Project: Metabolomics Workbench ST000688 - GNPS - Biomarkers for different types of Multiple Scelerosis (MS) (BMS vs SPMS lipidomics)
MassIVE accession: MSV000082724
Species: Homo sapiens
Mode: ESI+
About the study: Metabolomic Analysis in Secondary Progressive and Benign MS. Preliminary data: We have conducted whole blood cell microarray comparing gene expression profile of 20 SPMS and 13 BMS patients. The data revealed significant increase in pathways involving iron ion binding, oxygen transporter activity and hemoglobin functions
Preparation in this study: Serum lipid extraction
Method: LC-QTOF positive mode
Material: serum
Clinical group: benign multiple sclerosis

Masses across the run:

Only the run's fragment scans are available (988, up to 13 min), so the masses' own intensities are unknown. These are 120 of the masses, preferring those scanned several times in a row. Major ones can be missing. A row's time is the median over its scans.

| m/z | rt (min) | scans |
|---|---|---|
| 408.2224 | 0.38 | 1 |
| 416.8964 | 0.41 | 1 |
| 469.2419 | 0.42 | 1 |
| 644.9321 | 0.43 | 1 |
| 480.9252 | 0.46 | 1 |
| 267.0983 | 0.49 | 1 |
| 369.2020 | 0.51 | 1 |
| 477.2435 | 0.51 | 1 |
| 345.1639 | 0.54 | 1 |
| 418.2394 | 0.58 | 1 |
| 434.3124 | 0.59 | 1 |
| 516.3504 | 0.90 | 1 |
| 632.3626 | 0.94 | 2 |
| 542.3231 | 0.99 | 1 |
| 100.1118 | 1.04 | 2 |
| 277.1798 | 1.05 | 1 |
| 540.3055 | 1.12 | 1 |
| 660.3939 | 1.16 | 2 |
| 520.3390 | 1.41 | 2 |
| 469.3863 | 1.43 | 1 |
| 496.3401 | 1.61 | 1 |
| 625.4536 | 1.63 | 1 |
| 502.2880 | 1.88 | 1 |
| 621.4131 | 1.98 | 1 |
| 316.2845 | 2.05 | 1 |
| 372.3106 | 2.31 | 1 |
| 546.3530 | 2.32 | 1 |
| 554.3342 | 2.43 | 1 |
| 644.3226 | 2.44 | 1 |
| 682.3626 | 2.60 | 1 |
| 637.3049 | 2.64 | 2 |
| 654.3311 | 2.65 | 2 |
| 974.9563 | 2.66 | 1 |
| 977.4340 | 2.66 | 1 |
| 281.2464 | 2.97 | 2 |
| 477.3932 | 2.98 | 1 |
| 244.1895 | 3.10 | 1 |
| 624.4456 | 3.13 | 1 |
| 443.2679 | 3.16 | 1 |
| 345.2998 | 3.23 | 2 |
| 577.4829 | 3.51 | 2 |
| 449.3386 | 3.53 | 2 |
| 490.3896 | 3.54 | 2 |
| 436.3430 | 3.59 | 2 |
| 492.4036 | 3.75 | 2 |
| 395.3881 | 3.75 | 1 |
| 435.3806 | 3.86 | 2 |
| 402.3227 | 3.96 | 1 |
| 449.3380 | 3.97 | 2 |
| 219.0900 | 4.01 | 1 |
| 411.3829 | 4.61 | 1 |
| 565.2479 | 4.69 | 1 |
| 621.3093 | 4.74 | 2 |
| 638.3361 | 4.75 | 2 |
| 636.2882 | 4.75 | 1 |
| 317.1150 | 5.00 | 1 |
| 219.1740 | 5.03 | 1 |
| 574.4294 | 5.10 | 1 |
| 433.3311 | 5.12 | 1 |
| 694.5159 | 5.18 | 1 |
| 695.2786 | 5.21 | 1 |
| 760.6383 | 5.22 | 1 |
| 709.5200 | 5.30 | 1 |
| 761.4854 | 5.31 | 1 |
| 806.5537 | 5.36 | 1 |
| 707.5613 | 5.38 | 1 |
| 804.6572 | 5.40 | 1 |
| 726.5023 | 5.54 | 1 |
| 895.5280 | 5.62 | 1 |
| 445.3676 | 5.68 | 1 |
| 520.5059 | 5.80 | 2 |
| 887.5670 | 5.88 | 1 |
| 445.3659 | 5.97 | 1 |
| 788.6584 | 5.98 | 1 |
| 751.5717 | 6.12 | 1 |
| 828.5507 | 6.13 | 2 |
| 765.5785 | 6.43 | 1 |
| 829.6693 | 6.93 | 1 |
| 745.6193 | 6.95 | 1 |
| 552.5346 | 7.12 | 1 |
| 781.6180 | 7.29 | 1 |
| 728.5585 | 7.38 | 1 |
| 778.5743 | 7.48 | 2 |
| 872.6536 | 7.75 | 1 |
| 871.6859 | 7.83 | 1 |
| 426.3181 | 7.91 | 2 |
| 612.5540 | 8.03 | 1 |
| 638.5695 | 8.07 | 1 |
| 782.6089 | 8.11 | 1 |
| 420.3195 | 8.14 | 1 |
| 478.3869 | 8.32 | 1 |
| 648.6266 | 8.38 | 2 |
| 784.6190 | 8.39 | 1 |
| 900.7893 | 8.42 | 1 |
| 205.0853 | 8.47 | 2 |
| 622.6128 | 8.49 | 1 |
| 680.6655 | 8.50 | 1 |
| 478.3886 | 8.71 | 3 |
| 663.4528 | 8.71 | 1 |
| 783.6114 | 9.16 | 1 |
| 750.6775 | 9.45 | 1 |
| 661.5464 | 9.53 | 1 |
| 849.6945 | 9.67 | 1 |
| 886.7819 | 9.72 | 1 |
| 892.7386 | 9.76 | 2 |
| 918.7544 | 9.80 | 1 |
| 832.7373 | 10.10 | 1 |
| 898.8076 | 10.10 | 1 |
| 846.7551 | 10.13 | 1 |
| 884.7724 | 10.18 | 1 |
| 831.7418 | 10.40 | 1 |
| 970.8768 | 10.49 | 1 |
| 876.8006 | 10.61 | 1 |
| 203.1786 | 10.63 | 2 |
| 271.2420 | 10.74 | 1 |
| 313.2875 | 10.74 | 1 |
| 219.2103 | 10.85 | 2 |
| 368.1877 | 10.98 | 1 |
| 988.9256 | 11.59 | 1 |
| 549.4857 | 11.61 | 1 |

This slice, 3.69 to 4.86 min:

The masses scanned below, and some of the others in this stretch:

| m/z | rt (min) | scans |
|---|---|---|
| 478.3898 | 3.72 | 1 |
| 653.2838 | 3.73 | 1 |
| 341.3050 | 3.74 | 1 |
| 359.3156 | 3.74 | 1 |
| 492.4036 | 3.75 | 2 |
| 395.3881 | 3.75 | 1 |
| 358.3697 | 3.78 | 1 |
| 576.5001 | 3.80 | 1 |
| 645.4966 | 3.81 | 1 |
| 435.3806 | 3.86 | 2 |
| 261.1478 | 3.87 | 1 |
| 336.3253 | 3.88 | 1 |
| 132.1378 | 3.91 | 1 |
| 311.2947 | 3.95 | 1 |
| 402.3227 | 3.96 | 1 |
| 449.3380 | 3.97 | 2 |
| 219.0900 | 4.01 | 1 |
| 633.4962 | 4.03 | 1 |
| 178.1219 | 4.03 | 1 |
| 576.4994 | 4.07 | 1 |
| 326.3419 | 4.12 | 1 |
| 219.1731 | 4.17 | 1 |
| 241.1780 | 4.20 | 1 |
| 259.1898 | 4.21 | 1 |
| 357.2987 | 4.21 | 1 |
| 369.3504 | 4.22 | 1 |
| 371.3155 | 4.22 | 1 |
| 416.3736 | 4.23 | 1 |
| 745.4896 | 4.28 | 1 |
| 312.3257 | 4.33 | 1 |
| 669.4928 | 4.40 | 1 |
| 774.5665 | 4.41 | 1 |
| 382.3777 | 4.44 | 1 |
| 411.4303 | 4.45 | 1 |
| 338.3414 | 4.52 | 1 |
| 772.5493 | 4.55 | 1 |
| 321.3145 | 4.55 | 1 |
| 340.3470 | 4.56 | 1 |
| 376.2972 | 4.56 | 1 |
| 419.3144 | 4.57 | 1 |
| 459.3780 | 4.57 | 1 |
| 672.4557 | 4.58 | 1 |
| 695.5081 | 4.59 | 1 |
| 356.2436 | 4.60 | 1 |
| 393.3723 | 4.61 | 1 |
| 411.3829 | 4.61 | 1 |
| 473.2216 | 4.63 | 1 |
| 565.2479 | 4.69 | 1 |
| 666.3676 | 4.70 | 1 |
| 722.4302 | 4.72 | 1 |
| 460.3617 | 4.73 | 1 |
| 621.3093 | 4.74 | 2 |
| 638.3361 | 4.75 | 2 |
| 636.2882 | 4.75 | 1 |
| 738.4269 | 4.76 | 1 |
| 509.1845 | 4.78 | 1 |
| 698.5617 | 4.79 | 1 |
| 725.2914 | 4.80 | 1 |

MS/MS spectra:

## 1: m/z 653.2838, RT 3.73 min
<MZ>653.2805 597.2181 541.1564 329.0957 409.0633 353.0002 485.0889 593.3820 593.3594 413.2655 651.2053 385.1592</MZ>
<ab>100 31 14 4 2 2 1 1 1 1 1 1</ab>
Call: Tentative formulas, best first: C29H49O14S+ 0.13. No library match.

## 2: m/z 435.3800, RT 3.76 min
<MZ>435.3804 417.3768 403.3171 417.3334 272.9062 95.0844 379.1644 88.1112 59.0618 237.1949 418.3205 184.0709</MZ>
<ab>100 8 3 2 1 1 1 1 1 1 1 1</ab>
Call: Best ion formula, uncertain: C28H51O3+. A better scan would help confirm this.

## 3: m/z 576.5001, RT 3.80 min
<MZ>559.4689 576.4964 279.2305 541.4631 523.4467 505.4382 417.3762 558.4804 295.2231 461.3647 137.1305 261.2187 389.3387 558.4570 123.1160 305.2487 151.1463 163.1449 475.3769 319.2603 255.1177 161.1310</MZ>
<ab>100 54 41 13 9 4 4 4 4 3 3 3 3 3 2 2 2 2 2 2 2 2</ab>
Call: C36H66NO4+; most likely C36H62O4 as [M+NH4]+. No structure assigned. (p = 0.96).
Annotated peaks: 576.4964 C36H66NO4+ precursor | 559.4689 C36H63O4+ (NH3 lost) | 541.4631 C36H61O3+ (H2O + NH3 lost) | 279.2305 C18H31O2+

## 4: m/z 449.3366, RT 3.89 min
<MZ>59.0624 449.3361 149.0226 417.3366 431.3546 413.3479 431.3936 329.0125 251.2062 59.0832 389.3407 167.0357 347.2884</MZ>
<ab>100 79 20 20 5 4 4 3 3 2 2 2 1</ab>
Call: Best ion formula, uncertain: C26H45N2O4+. A better scan would help confirm this.

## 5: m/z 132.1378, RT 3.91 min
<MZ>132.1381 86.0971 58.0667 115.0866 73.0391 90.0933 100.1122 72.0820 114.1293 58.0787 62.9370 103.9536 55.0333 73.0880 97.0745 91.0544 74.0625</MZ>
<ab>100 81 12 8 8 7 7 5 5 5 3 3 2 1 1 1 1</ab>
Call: C7H18NO+; most likely C7H17NO as [M+H]+. No structure assigned. (p = 0.74). Class: Organonitrogen compounds. A better scan would help confirm this.
Chance of each structure for C7H17NO [M+H]+: N-methyl-N-propylpropan-1-amine oxide, CCC[N+](C)([O-])CCC (in silico): 12% | none of these: 88%
Annotated peaks: 132.1381 C7H18NO+ precursor | 100.1122 C6H14N+ (CH4O lost) | 86.0971 C5H12N+ (C2H6O lost)

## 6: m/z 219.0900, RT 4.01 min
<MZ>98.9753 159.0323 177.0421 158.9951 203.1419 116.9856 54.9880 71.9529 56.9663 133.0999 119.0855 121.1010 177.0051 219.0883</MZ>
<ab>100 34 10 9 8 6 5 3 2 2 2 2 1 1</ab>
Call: Reads as metal adduct ion. (p = 0.71)

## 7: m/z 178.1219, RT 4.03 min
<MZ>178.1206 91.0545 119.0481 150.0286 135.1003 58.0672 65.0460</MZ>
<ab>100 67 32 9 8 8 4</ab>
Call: Losses from the precursor: C3H9N to 119.0481. Fragments with one fitting formula: 91.0545 C7H7+. Often a marker: 91.0545 (benzyl or tropylium); isomers are possible. Tentative formulas, best first: C11H16NO+ 0.44. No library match.

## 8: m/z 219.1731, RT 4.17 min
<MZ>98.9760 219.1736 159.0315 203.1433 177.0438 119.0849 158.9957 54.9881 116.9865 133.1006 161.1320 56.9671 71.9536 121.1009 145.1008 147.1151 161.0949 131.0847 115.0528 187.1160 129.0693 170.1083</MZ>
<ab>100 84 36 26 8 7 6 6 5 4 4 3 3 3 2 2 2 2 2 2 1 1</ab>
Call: The ion is C15H23O+. A better scan would help confirm this. Some main peaks are unassigned, so the spectrum may be mixed.

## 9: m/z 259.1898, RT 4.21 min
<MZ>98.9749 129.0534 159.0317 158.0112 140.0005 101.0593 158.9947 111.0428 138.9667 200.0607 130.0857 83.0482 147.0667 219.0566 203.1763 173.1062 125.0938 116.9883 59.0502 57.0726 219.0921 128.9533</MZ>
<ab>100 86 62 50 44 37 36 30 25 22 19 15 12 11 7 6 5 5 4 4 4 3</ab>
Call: Best ion formula, uncertain: C14H27O4+. A better scan would help confirm this.

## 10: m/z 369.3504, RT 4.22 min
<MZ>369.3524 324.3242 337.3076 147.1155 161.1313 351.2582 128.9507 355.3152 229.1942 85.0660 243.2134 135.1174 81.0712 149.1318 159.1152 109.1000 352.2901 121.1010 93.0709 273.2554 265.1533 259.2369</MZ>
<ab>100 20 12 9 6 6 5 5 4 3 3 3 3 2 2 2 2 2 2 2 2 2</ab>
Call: The ion is C27H45+. A better scan would help confirm this.

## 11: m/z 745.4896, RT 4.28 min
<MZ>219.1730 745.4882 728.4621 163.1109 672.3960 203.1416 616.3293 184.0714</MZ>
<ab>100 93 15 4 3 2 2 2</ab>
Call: [M+NH4]+ of C44H61N3O6; best candidate, uncertain: CC(C)(C)c1cc(Cn2c(=O)n(Cc3cc(C(C)(C)C)c(O)c(C(C)(C)C)c3)c(=O)n(Cc3cc(C(C)(C)C)c(O)c(C(C)(C)C)c3)c2=O)ccc1O. (p = 0.67). Class: Benzene and substituted derivatives.
Chance of each structure for C44H61N3O6 [M+NH4]+: CC(C)(C)c1cc(Cn2c(=O)n(Cc3cc(C(C)(C)C)c(O)c(C(C)(C)C)c3)c(=O)n(Cc3cc(C(C)(C)C)c(O)c(C(C)(C)C)c3)c2=O)ccc1O: 67% | none of these: 33%
Annotated peaks: 745.4882 C44H65N4O6+ precursor | 728.4621 C44H62N3O6+ (NH3 lost) | 219.1730 C15H23O+

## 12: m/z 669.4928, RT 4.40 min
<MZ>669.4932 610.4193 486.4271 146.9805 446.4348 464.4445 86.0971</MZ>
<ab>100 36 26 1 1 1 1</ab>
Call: Tentatively the lipid SM 30:1;O2 (C35H71N2O6P, [M+Na]+). (p = 0.68).
Annotated peaks: 669.4932 C35H71N2NaO6P+ precursor | 610.4193 C32H62NNaO6P+ (C3H9N lost)

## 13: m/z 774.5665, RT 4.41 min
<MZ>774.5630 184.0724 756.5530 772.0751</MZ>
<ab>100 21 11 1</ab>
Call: Likely the lipid PC 34:2;O (C42H80NO9P, [M+H]+). (p = 0.81).
Annotated peaks: 774.5630 C42H81NO9P+ precursor | 756.5530 C42H79NO8P+ (H2O lost) | 184.0724 C5H15NO4P+

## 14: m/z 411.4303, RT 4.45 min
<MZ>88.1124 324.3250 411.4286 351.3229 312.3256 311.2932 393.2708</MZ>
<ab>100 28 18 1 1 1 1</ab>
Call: C26H55N2O+; most likely C26H55N2O as [M]+. No structure assigned. (p = 0.74). Class: Fatty Acyls.
Chance of each structure for C26H55N2O [M]+: dimethyl-[3-(octadecanoylamino)propyl]-propylazanium, CCCCCCCCCCCCCCCCCC(=O)NCCC[N+](C)(C)CCC: 36% | diethyl-methyl-[3-(octadecanoylamino)propyl]azanium, CCCCCCCCCCCCCCCCCC(=O)NCCC[N+](C)(CC)CC: 16% | CCCCCCCCCCCCCCCCCC(=O)NC(CC)[N+](C)(C)CCC (in silico): 4% | none of these: 44%
Annotated peaks: 411.4286 C26H55N2O+ precursor | 324.3250 C21H42NO+ (C5H13N lost) | 88.1124 C5H14N+

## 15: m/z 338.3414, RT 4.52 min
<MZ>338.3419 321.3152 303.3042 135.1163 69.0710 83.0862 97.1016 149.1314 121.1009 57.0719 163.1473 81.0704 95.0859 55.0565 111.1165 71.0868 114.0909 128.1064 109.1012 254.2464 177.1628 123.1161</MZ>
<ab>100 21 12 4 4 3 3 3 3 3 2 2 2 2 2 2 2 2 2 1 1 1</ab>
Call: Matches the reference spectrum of FA 22:1 amide: C22H43NO, ion [M+H]+. Double-bond position and branching are not determined. (fatty acid amide).
Annotated peaks: 338.3419 C22H44NO+ precursor | 321.3152 C22H41O+ (NH3 lost) | 303.3042 C22H39+ (H2O + NH3 lost) | 254.2464 C16H32NO+ (C6H12 lost) | 177.1628 C13H21+ | 163.1473 C12H19+ | 149.1314 C11H17+ | 135.1163 C10H15+ | 128.1064 C7H14NO+ | 123.1161 C9H15+ | 121.1009 C9H13+ | 114.0909 C6H12NO+ | 111.1165 C8H15+ | 109.1012 C8H13+ | 97.1016 C7H13+ | 95.0859 C7H11+ | 83.0862 C6H11+ | 81.0704 C6H9+

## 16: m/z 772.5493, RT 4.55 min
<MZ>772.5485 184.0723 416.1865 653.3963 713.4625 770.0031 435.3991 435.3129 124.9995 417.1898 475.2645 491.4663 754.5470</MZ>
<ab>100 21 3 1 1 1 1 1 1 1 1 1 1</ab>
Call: Likely the lipid PC 34:3;O (C42H78NO9P, [M+H]+). A better scan would help confirm this. (p = 0.78).
Annotated peaks: 772.5485 C42H79NO9P+ precursor | 184.0723 C5H15NO4P+

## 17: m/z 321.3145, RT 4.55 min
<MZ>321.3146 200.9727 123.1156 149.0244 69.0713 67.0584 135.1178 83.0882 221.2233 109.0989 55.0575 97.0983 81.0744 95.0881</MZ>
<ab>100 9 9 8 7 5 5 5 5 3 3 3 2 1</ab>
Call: Comes out with scan 15, and together they fit one molecule, C22H43NO, as [M+H]+ there and [M+H-NH3]+ here. That would make the ion C22H41O+.

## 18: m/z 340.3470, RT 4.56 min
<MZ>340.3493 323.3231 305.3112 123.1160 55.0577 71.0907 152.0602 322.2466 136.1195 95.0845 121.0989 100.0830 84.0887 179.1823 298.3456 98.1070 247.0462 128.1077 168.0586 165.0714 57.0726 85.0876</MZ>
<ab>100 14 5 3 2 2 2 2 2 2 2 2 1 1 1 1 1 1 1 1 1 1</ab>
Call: Fragments with one fitting formula: 128.1077 C7H14NO+, 123.1160 C9H15+, 95.0845 C7H11+. No confident formula. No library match.

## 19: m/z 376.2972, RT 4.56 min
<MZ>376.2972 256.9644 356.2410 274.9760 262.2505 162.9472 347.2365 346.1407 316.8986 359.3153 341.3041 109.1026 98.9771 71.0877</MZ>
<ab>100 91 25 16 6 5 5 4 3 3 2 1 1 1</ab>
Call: Elutes with scan 15, and together they fit one molecule, C22H43NO, as [M+H]+ there and [M+K]+ here. That would make the ion C22H43KNO+.

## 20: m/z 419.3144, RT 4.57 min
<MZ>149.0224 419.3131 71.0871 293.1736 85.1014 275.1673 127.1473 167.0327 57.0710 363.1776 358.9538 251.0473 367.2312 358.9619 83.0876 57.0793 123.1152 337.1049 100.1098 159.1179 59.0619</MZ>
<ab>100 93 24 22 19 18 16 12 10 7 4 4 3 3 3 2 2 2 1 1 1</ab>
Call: C26H43O4+; most likely C26H42O4 as [M+H]+. No structure assigned. (p = 0.84). Class: Benzene and substituted derivatives. A better scan would help confirm this.
Chance of each structure for C26H42O4 [M+H]+: Diisononyl phthalate, CC(C)CCCCCCOC(=O)c1ccccc1C(=O)OCCCCCCC(C)C: 11% | bis(4,6-dimethylheptyl) benzene-1,2-dicarboxylate, CC(C)CC(C)CCCOC(=O)c1ccccc1C(=O)OCCCC(C)CC(C)C: 6% | bis(4,5-dimethylheptyl) benzene-1,2-dicarboxylate, CCC(C)C(C)CCCOC(=O)c1ccccc1C(=O)OCCCC(C)C(C)CC: 5% | bis(4,5,5-trimethylhexyl) benzene-1,2-dicarboxylate, CC(CCCOC(=O)c1ccccc1C(=O)OCCCC(C)C(C)(C)C)C(C)(C)C: 3% | none of these: 75%
Annotated peaks: 419.3131 C26H43O4+ precursor | 293.1736 C17H25O4+ | 167.0327 C8H7O4+ | 149.0224 C8H5O3+ | 127.1473 C9H19+ | 85.1014 C6H13+

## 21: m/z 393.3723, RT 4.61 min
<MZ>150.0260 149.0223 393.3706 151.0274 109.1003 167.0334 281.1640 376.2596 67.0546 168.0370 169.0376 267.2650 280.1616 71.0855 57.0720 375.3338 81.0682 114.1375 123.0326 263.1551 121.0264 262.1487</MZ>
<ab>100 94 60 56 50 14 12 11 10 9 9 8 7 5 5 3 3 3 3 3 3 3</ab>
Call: The ion is C26H49O2+. Another ion of the same compound would help confirm this.

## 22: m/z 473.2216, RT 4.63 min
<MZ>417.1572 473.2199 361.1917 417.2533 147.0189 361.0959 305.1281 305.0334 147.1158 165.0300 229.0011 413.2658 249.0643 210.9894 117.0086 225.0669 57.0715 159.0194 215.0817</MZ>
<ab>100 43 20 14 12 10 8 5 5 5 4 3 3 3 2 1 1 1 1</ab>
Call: Losses from the precursor: C4H8 to 417.1572. Fragments with one fitting formula: 147.1158 C11H15+. No confident formula. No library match.

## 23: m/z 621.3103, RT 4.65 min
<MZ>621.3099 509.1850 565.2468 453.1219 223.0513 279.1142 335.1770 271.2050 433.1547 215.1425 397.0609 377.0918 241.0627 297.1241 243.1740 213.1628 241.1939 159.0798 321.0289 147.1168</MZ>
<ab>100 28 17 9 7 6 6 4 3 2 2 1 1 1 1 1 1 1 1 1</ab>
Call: C33H51O7P2+; most likely C33H50O7P2 as [M+H]+. No structure assigned. (p = 0.95). Class: Benzene and substituted derivatives.
Annotated peaks: 621.3099 C33H51O7P2+ precursor | 565.2468 C29H43O7P2+ (C4H8 lost) | 509.1850 C25H35O7P2+ | 453.1219 C21H27O7P2+ | 433.1547 C19H31O7P2+ | 397.0609 C17H19O7P2+ | 279.1142 C15H20O3P+ | 271.2050 C19H27O+ | 223.0513 C11H12O3P+ | 215.1425 C15H19O+

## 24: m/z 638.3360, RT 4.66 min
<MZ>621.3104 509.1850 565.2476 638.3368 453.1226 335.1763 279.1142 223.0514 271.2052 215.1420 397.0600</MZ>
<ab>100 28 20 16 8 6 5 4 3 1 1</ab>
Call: Comes out with scan 23, and together they fit one molecule, C33H50O7P2, as [M+H]+ there and [M+NH4]+ here. The ion is then C33H54NO7P2+.
Chance of each structure for C33H50O7P2 [M+NH4]+: CC(C)(C)c1ccc(OP2OCC3(CO2)COP(=O)(Oc2ccc(C(C)(C)C)cc2C(C)(C)C)OC3)c(C(C)(C)C)c1: 39% | none of these: 61%
Annotated peaks: 638.3368 C33H54NO7P2+ precursor | 621.3104 C33H51O7P2+ (NH3 lost) | 565.2476 C29H43O7P2+ (C4H11N lost) | 509.1850 C25H35O7P2+ | 453.1226 C21H27O7P2+ | 335.1763 C19H28O3P+ | 279.1142 C15H20O3P+

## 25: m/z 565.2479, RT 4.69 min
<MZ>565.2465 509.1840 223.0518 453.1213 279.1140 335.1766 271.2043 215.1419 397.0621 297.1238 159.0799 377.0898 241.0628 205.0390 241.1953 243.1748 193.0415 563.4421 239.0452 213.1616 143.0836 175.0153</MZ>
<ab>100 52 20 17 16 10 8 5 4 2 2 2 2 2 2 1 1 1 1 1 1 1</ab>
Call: Best ion formula, uncertain: C29H43O7P2+. (p = 0.58).
Annotated peaks: 565.2465 C29H43O7P2+ precursor | 509.1840 C25H35O7P2+ (C4H8 lost) | 453.1213 C21H27O7P2+ | 377.0898 C15H23O7P2+ | 335.1766 C19H28O3P+ | 297.1238 C15H22O4P+ | 279.1140 C15H20O3P+ | 271.2043 C19H27O+ | 223.0518 C11H12O3P+ | 215.1419 C15H19O+ | 159.0799 C11H11O+

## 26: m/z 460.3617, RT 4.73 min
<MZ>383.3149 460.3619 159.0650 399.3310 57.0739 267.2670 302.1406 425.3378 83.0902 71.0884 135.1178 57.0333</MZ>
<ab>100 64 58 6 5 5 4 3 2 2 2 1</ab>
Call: Best ion formula, uncertain: C25H50NO6+.
Annotated peaks: 460.3619 C25H50NO6+ precursor | 383.3149 C23H43O4+ (C2H7NO2 lost) | 267.2670 C18H35O+ | 159.0650 C7H11O4+

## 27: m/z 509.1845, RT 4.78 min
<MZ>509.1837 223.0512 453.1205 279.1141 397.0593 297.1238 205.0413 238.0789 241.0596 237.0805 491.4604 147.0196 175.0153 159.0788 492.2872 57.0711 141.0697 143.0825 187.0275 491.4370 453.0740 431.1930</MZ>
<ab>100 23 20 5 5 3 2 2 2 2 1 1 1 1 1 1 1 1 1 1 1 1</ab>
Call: Reads as metal adduct ion. (p = 0.66)

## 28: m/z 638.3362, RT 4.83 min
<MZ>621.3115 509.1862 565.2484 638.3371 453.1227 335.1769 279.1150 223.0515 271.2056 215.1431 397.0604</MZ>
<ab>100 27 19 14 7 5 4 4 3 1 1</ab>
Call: Elutes with scan 23, and the two masses fit one molecule, C33H50O7P2, as [M+H]+ there and [M+NH4]+ here. So this ion is probably C33H54NO7P2+.
Chance of each structure for C33H50O7P2 [M+NH4]+: CC(C)(C)c1ccc(OP2OCC3(CO2)COP(=O)(Oc2ccc(C(C)(C)C)cc2C(C)(C)C)OC3)c(C(C)(C)C)c1: 39% | none of these: 61%
Annotated peaks: 638.3371 C33H54NO7P2+ precursor | 621.3115 C33H51O7P2+ (NH3 lost) | 565.2484 C29H43O7P2+ (C4H11N lost) | 509.1862 C25H35O7P2+ | 453.1227 C21H27O7P2+

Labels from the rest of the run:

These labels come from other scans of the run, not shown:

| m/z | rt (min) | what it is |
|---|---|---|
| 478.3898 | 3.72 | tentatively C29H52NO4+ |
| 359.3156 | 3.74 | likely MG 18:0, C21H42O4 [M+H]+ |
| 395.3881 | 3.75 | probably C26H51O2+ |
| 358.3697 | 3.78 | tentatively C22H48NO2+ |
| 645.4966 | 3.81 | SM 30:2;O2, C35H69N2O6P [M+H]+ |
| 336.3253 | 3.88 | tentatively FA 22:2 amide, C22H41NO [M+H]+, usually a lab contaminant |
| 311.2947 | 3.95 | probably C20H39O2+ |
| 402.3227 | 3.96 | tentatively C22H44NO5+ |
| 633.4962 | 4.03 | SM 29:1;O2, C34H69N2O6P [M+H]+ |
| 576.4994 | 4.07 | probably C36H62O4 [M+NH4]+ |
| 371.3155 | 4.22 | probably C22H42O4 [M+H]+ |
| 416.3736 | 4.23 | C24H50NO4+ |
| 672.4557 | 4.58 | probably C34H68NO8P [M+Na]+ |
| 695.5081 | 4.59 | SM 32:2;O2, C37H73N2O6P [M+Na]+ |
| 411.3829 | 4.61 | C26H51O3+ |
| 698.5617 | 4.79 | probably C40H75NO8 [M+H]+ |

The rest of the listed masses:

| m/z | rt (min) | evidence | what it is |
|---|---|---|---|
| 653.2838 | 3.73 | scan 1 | unknown |
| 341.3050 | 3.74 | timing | probably [M+H-H2O]+ of the molecule that gives 359.3156 (likely MG 18:0) |
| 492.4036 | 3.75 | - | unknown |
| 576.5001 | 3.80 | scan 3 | probably C36H62O4 [M+NH4]+ |
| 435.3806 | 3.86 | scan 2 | tentatively C28H51O3+ |
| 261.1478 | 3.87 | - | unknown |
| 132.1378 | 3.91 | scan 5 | probably C7H17NO [M+H]+ |
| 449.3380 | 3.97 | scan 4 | tentatively C26H45N2O4+ |
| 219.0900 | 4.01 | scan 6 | probably a metal adduct ion |
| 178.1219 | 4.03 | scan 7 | unknown |
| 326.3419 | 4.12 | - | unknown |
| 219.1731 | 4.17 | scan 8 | probably C15H23O+ (the spectrum may be mixed) |
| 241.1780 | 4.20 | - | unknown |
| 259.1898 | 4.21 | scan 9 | tentatively C14H27O4+ |
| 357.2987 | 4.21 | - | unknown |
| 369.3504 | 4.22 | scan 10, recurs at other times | probably C27H45+ (perhaps background, or a peak's tail) |
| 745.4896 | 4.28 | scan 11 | tentatively CC(C)(C)c1cc(Cn2c(=O)n(Cc3cc(C(C)(C)C)c(O)c(C(C)(C)C)c3)c(=O)n(Cc3cc(C(C)(C)C)c(O)c(C(C)(C)C)c3)c2=O)ccc1O, C44H61N3O6 [M+NH4]+, usually a lab contaminant |
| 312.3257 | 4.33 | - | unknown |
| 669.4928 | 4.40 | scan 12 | tentatively SM 30:1;O2, C35H71N2O6P [M+Na]+ |
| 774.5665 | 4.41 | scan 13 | likely PC 34:2;O, C42H80NO9P [M+H]+ |
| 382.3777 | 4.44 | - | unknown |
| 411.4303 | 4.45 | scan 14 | probably C26H55N2O [M]+ |
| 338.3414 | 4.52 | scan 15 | putatively FA 22:1 amide, C22H43NO [M+H]+, usually a lab contaminant |
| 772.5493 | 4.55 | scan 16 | likely PC 34:3;O, C42H78NO9P [M+H]+ |
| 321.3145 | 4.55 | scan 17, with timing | probably [M+H-NH3]+ of the molecule that gives 338.3414 (putatively FA 22:1 amide), usually a lab contaminant |
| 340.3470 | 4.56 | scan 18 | unknown |
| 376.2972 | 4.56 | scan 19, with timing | probably [M+K]+ of the molecule that gives 338.3414 (putatively FA 22:1 amide), usually a lab contaminant |
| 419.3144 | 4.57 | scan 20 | probably C26H42O4 [M+H]+ |
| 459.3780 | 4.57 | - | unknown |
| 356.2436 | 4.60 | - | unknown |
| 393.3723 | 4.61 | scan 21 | probably C26H49O2+ |
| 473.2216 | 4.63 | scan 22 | unknown |
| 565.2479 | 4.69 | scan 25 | tentatively C29H43O7P2+ |
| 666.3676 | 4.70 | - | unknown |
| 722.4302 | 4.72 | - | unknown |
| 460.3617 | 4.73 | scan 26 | tentatively C25H50NO6+ |
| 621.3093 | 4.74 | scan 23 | probably C33H50O7P2 [M+H]+ |
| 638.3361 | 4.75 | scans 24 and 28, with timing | probably [M+NH4]+ of the molecule that gives 621.3093 (C33H50O7P2) |
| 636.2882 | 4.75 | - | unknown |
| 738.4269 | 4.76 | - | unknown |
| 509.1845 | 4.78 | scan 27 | probably a metal adduct ion |
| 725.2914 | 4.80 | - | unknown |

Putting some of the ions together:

- At 3.74 min, 2 masses probably come from one molecule, likely MG 18:0 (C21H42O4): 359.3156 [M+H]+ and 341.3050 [M+H-H2O]+.
- At 4.52 min, 3 masses probably come from one molecule, putatively FA 22:1 amide (C22H43NO), usually a lab contaminant: 338.3414 [M+H]+, 376.2972 [M+K]+ and 321.3145 [M+H-NH3]+.
- At 4.74 min, 2 masses probably come from one molecule, C33H50O7P2: 621.3093 [M+H]+ and 638.3361 [M+NH4]+.